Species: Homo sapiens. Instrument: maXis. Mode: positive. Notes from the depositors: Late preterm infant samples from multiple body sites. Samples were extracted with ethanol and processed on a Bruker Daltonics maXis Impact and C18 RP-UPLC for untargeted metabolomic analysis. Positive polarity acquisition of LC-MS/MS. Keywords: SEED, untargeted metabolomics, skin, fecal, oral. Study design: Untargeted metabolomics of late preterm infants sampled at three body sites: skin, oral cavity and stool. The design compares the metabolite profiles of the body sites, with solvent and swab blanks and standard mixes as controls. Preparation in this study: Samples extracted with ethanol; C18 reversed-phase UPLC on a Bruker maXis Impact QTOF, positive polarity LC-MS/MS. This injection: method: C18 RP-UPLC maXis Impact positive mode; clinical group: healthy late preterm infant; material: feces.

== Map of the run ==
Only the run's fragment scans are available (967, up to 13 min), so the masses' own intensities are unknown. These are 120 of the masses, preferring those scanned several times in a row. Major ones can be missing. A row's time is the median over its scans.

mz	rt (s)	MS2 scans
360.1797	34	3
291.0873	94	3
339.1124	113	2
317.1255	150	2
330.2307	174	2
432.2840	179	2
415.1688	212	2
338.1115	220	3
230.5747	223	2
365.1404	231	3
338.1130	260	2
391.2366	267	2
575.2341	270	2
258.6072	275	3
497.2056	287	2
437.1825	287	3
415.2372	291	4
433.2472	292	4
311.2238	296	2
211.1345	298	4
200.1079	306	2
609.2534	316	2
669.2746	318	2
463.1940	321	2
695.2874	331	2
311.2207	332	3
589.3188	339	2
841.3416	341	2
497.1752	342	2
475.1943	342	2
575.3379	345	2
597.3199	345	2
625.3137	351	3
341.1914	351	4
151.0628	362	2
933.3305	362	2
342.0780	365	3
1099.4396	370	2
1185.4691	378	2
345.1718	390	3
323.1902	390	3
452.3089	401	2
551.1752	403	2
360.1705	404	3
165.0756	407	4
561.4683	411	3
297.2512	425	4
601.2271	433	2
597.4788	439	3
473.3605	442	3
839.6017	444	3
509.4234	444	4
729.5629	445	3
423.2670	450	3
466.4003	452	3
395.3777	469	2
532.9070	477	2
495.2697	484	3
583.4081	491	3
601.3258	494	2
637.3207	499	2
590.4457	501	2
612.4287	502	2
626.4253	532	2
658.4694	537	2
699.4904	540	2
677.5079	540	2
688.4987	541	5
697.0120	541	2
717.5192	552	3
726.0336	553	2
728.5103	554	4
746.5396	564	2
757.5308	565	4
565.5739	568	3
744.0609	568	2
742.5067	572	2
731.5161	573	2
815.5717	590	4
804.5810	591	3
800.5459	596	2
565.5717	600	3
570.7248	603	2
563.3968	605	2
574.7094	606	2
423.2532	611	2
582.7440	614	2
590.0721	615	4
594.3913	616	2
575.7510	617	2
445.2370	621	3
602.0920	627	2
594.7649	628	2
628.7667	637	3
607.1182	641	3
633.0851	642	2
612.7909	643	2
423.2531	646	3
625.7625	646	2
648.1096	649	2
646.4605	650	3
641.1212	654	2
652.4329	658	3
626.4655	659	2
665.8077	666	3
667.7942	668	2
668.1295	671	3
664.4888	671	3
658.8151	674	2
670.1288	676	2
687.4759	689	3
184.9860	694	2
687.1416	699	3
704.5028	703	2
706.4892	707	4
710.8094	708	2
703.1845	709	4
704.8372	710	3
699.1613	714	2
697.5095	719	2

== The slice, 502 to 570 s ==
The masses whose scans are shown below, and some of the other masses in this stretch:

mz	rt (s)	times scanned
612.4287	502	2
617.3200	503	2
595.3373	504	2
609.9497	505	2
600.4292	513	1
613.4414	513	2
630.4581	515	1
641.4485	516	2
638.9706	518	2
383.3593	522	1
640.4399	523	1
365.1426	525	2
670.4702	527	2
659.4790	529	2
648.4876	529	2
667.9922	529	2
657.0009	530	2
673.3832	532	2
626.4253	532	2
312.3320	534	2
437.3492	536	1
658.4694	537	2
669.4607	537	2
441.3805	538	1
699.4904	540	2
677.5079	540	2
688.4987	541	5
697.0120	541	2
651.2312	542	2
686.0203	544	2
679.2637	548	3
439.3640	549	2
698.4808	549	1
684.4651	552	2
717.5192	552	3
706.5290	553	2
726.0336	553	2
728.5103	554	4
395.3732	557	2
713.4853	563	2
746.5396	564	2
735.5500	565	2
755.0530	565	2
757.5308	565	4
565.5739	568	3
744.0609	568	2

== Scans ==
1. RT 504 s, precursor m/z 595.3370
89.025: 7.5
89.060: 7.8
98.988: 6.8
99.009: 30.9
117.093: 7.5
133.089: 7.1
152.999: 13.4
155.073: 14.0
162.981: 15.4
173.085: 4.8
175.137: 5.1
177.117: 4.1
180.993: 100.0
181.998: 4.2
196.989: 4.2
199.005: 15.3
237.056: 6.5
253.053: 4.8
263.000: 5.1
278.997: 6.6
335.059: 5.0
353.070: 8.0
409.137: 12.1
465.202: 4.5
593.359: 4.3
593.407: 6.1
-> Small ions: 99.009 C4H3O3+, 89.060 C4H9O2+.

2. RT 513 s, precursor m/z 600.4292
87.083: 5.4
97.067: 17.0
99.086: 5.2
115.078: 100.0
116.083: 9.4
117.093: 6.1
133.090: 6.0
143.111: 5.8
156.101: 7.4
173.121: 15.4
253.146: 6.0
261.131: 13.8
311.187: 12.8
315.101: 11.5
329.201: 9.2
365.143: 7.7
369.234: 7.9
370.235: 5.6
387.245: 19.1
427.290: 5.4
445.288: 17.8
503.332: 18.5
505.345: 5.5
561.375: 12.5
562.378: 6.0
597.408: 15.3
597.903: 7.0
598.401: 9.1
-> Small ions: 97.067 C6H9O+, 87.083 C5H11O+.

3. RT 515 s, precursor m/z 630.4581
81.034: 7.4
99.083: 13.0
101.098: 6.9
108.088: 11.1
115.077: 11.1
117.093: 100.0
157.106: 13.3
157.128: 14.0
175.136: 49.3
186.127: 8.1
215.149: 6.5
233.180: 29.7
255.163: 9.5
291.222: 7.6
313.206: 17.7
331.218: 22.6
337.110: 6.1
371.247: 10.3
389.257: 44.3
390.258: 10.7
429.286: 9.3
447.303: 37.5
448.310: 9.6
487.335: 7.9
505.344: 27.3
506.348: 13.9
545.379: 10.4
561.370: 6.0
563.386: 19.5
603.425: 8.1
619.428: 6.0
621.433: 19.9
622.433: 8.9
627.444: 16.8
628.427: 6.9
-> Best ion formula, uncertain: C32H65NNaO9+. Another ion of the same compound would help confirm this.
Annotated peaks: 447.303 C23H43O8+; 429.286 C21H42NaO7+; 371.247 C18H36NaO6+; 175.136 C9H19O3+; 117.093 C6H13O2+; 115.077 C6H11O2+; 101.098 C6H13O+; 99.083 C6H11O+; 81.034 C5H5O+

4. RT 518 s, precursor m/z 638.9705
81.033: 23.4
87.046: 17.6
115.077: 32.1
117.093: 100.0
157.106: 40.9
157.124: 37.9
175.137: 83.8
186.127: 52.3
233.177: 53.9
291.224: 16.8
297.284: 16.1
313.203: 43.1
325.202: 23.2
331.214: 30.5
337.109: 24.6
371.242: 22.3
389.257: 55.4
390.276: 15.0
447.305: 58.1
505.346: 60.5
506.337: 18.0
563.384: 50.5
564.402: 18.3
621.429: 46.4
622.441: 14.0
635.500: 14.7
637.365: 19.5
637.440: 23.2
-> Small ions: 117.093 C6H13O2+, 87.046 C4H7O2+.

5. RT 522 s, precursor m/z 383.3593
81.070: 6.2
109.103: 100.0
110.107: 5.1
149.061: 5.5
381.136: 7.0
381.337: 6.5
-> Formula candidates: C23H47N2O2+ 0.20. Small ions: 109.103 C8H13+.

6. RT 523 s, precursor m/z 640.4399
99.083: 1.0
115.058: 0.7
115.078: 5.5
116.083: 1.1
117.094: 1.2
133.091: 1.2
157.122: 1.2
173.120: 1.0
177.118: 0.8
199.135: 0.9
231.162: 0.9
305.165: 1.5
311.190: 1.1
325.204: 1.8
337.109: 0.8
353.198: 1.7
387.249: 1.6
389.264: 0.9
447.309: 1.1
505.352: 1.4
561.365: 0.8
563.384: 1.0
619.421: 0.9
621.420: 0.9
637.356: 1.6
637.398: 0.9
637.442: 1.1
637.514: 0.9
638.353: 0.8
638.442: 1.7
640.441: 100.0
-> Small ions: 115.078 C6H11O2+, 99.083 C6H11O+.

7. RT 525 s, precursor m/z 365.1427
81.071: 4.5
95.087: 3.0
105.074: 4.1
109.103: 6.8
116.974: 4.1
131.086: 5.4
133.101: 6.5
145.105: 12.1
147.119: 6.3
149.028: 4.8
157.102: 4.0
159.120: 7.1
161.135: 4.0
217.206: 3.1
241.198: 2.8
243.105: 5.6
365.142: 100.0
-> Best ion formula, uncertain: C22H21O5+.
Annotated peaks: 365.142 C22H21O5+ (precursor); 243.105 C15H15O3+; 157.102 C12H13+; 147.119 C11H15+; 133.101 C10H13+; 131.086 C10H11+; 109.103 C8H13+; 95.087 C7H11+; 81.071 C6H9+

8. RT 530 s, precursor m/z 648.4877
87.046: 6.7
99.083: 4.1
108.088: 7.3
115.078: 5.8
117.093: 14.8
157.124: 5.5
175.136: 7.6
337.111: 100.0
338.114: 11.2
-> Small ions: 115.078 C6H11O2+, 87.046 C4H7O2+.

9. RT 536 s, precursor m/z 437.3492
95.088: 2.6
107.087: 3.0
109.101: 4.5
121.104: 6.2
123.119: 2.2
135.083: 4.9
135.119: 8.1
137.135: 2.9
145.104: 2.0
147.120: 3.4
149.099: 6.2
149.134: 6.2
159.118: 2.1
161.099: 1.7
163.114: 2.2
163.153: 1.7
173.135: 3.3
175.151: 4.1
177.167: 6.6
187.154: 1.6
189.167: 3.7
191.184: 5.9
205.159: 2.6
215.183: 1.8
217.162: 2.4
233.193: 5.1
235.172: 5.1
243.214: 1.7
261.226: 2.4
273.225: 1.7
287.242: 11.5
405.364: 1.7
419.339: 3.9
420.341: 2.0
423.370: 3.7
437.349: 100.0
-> Losses from the precursor: H2O to 419.339. Small ions: 137.135 C10H17+, 135.119 C10H15+, 123.119 C9H15+, 121.104 C9H13+, 107.087 C8H11+, 95.088 C7H11+.

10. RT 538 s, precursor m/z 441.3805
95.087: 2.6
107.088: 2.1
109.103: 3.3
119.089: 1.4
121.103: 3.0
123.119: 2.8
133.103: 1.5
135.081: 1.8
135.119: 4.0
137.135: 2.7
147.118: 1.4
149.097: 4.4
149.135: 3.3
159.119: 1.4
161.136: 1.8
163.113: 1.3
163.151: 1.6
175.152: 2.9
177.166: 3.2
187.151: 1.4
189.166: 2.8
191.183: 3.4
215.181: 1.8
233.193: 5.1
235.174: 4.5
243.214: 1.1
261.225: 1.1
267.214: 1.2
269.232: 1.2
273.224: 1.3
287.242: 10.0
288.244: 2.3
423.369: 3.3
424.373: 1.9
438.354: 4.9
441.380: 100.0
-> Formula candidates: C24H49N4O3+ 0.19. Losses from the precursor: H2O to 423.369. Small ions: 149.135 C11H17+, 137.135 C10H17+, 135.119 C10H15+, 123.119 C9H15+, 121.103 C9H13+, 109.103 C8H13+, 107.088 C8H11+, 95.087 C7H11+.

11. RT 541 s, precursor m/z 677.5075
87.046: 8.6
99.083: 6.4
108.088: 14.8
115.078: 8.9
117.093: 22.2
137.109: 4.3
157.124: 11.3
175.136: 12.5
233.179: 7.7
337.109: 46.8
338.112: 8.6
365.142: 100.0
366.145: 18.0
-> Best ion formula, uncertain: C37H70N2NaO7+. A better scan would help confirm this.

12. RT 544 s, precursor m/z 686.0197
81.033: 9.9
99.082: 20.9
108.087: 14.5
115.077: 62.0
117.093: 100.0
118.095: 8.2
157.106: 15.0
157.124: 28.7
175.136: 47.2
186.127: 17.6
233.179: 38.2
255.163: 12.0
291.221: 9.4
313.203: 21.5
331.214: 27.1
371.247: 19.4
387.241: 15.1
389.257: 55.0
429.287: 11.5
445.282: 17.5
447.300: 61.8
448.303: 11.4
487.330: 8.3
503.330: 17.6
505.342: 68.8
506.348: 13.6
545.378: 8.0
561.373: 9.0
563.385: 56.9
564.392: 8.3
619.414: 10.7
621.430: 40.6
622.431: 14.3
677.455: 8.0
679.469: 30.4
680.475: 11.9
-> No confident match or formula.

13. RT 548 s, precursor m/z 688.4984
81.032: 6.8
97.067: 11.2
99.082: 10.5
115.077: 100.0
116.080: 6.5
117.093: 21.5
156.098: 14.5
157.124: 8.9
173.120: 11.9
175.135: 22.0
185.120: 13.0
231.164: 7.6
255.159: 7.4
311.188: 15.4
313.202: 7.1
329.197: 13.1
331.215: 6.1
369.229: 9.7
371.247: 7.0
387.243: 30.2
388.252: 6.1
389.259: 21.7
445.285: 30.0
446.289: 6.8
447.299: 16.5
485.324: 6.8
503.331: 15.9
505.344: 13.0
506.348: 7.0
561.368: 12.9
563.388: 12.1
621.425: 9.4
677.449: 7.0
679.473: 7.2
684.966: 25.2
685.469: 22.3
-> Best ion formula, uncertain: C37H70NO10+. Another ion of the same compound would help confirm this.
Annotated peaks: 563.388 C29H55O10+; 561.368 C29H53O10+; 505.344 C26H49O9+; 447.299 C23H43O8+; 445.285 C23H41O8+; 389.259 C20H37O7+; 387.243 C20H35O7+; 371.247 C20H35O6+; 369.229 C20H33O6+; 331.215 C17H31O6+; 329.197 C17H29O6+; 313.202 C17H29O5+; 311.188 C17H27O5+; 255.159 C14H23O4+; 185.120 C10H17O3+; 175.135 C9H19O3+; 173.120 C9H17O3+; 157.124 C9H17O2+; 117.093 C6H13O2+; 115.077 C6H11O2+; 99.082 C6H11O+; 97.067 C6H9O+; 81.032 C5H5O+

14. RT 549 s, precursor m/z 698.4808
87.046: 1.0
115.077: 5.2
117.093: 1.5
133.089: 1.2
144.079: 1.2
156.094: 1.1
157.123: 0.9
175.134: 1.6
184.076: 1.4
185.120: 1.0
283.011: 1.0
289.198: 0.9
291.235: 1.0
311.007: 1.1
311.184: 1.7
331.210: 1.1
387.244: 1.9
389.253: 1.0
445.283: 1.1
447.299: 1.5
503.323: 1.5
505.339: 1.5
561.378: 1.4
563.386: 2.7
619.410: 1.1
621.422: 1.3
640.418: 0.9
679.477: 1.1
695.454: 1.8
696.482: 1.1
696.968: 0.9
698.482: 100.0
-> Tentatively the lipid PC 30:4 (C38H68NO8P, [M+H]+). A better scan would help confirm this.
Annotated peaks: 698.482 C38H69NO8P+ (precursor); 291.235 C19H31O2+; 289.198 C22H25+; 185.120 C10H17O3+; 175.134 C9H19O3+; 157.123 C9H17O2+; 117.093 C6H13O2+; 115.077 C6H11O2+; 87.046 C4H7O2+

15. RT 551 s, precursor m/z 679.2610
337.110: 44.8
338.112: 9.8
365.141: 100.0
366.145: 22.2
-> Formula candidates: C33H43O15+ 0.45.

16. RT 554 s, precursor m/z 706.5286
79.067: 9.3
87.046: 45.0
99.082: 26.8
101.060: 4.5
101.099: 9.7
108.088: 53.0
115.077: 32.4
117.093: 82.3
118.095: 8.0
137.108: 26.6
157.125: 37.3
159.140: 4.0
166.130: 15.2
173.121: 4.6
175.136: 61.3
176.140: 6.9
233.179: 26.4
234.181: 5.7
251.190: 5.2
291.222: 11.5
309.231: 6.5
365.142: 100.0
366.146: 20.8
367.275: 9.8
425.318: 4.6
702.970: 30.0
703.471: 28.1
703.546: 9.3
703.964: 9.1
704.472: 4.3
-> Small ions: 157.125 C9H17O2+, 101.099 C6H13O+, 87.046 C4H7O2+.

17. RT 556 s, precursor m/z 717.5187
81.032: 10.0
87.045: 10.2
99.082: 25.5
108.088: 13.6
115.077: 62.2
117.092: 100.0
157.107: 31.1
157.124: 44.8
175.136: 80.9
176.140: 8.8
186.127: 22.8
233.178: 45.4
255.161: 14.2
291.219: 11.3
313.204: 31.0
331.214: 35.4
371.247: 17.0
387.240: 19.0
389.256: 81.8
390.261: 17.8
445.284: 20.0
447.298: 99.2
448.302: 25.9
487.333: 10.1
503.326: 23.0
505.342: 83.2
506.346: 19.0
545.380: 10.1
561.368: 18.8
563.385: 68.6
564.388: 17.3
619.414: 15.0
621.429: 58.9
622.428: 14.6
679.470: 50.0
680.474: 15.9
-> Formula candidates: C39H73O11+ 0.13. Small ions: 87.045 C4H7O2+.

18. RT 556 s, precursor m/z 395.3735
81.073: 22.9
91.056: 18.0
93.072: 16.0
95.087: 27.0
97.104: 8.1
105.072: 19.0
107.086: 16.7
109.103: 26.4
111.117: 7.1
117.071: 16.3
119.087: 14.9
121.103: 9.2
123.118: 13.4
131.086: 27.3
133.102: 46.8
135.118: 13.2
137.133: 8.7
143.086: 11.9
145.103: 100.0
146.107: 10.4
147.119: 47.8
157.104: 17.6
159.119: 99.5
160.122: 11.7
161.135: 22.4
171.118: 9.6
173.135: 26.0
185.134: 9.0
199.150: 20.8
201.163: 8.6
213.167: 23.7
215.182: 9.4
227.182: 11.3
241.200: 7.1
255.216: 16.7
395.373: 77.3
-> Small ions: 135.118 C10H15+, 123.118 C9H15+, 121.103 C9H13+, 111.117 C8H15+, 109.103 C8H13+, 97.104 C7H13+, 95.087 C7H11+, 93.072 C7H9+.

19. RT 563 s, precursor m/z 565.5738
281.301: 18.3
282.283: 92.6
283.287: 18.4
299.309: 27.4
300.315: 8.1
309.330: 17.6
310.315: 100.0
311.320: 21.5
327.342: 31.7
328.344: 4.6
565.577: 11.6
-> [M+H]+ of C36H72N2O2; a weak lead is N-[2-(hexadecanoylamino)ethyl]octadecanamide, CCCCCCCCCCCCCCCCCC(=O)NCCNC(=O)CCCCCCCCCCCCCCC or something close to it. A better scan would help confirm this.
Annotated peaks: 327.342 C20H43N2O+; 310.315 C20H40NO+; 309.330 C20H41N2+; 299.309 C18H39N2O+; 282.283 C18H36NO+

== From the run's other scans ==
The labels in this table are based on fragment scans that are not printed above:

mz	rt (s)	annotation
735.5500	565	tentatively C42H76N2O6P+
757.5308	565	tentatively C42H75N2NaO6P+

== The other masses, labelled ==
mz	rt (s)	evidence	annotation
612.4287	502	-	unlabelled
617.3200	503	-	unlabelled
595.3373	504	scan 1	unlabelled
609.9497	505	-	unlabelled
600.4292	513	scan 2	unlabelled
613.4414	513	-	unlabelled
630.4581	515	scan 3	tentatively C32H65NNaO9+
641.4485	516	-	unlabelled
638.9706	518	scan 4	unlabelled
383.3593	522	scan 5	unlabelled
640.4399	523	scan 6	unlabelled
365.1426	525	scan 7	tentatively C22H21O5+
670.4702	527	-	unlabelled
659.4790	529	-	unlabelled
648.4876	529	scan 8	unlabelled
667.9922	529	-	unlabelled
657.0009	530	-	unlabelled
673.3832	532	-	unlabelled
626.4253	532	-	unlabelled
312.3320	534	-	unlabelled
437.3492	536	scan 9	unlabelled
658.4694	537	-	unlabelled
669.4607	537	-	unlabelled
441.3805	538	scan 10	unlabelled
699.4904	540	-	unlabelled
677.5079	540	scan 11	tentatively C37H70N2NaO7+
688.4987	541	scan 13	tentatively C37H70NO10+
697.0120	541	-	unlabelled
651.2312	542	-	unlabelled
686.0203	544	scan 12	unlabelled
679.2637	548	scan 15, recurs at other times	unlabelled (perhaps background, or a peak's tail)
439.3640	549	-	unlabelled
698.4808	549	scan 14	tentatively PC 30:4, C38H68NO8P [M+H]+
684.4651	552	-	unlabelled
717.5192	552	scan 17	unlabelled
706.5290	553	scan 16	unlabelled
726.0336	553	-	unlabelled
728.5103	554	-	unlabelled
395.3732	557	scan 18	unlabelled
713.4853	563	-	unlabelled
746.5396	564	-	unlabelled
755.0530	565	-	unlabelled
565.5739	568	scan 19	tentatively N-[2-(hexadecanoylamino)ethyl]octadecanamide or an isomer, C36H72N2O2 [M+H]+, usually a lab contaminant
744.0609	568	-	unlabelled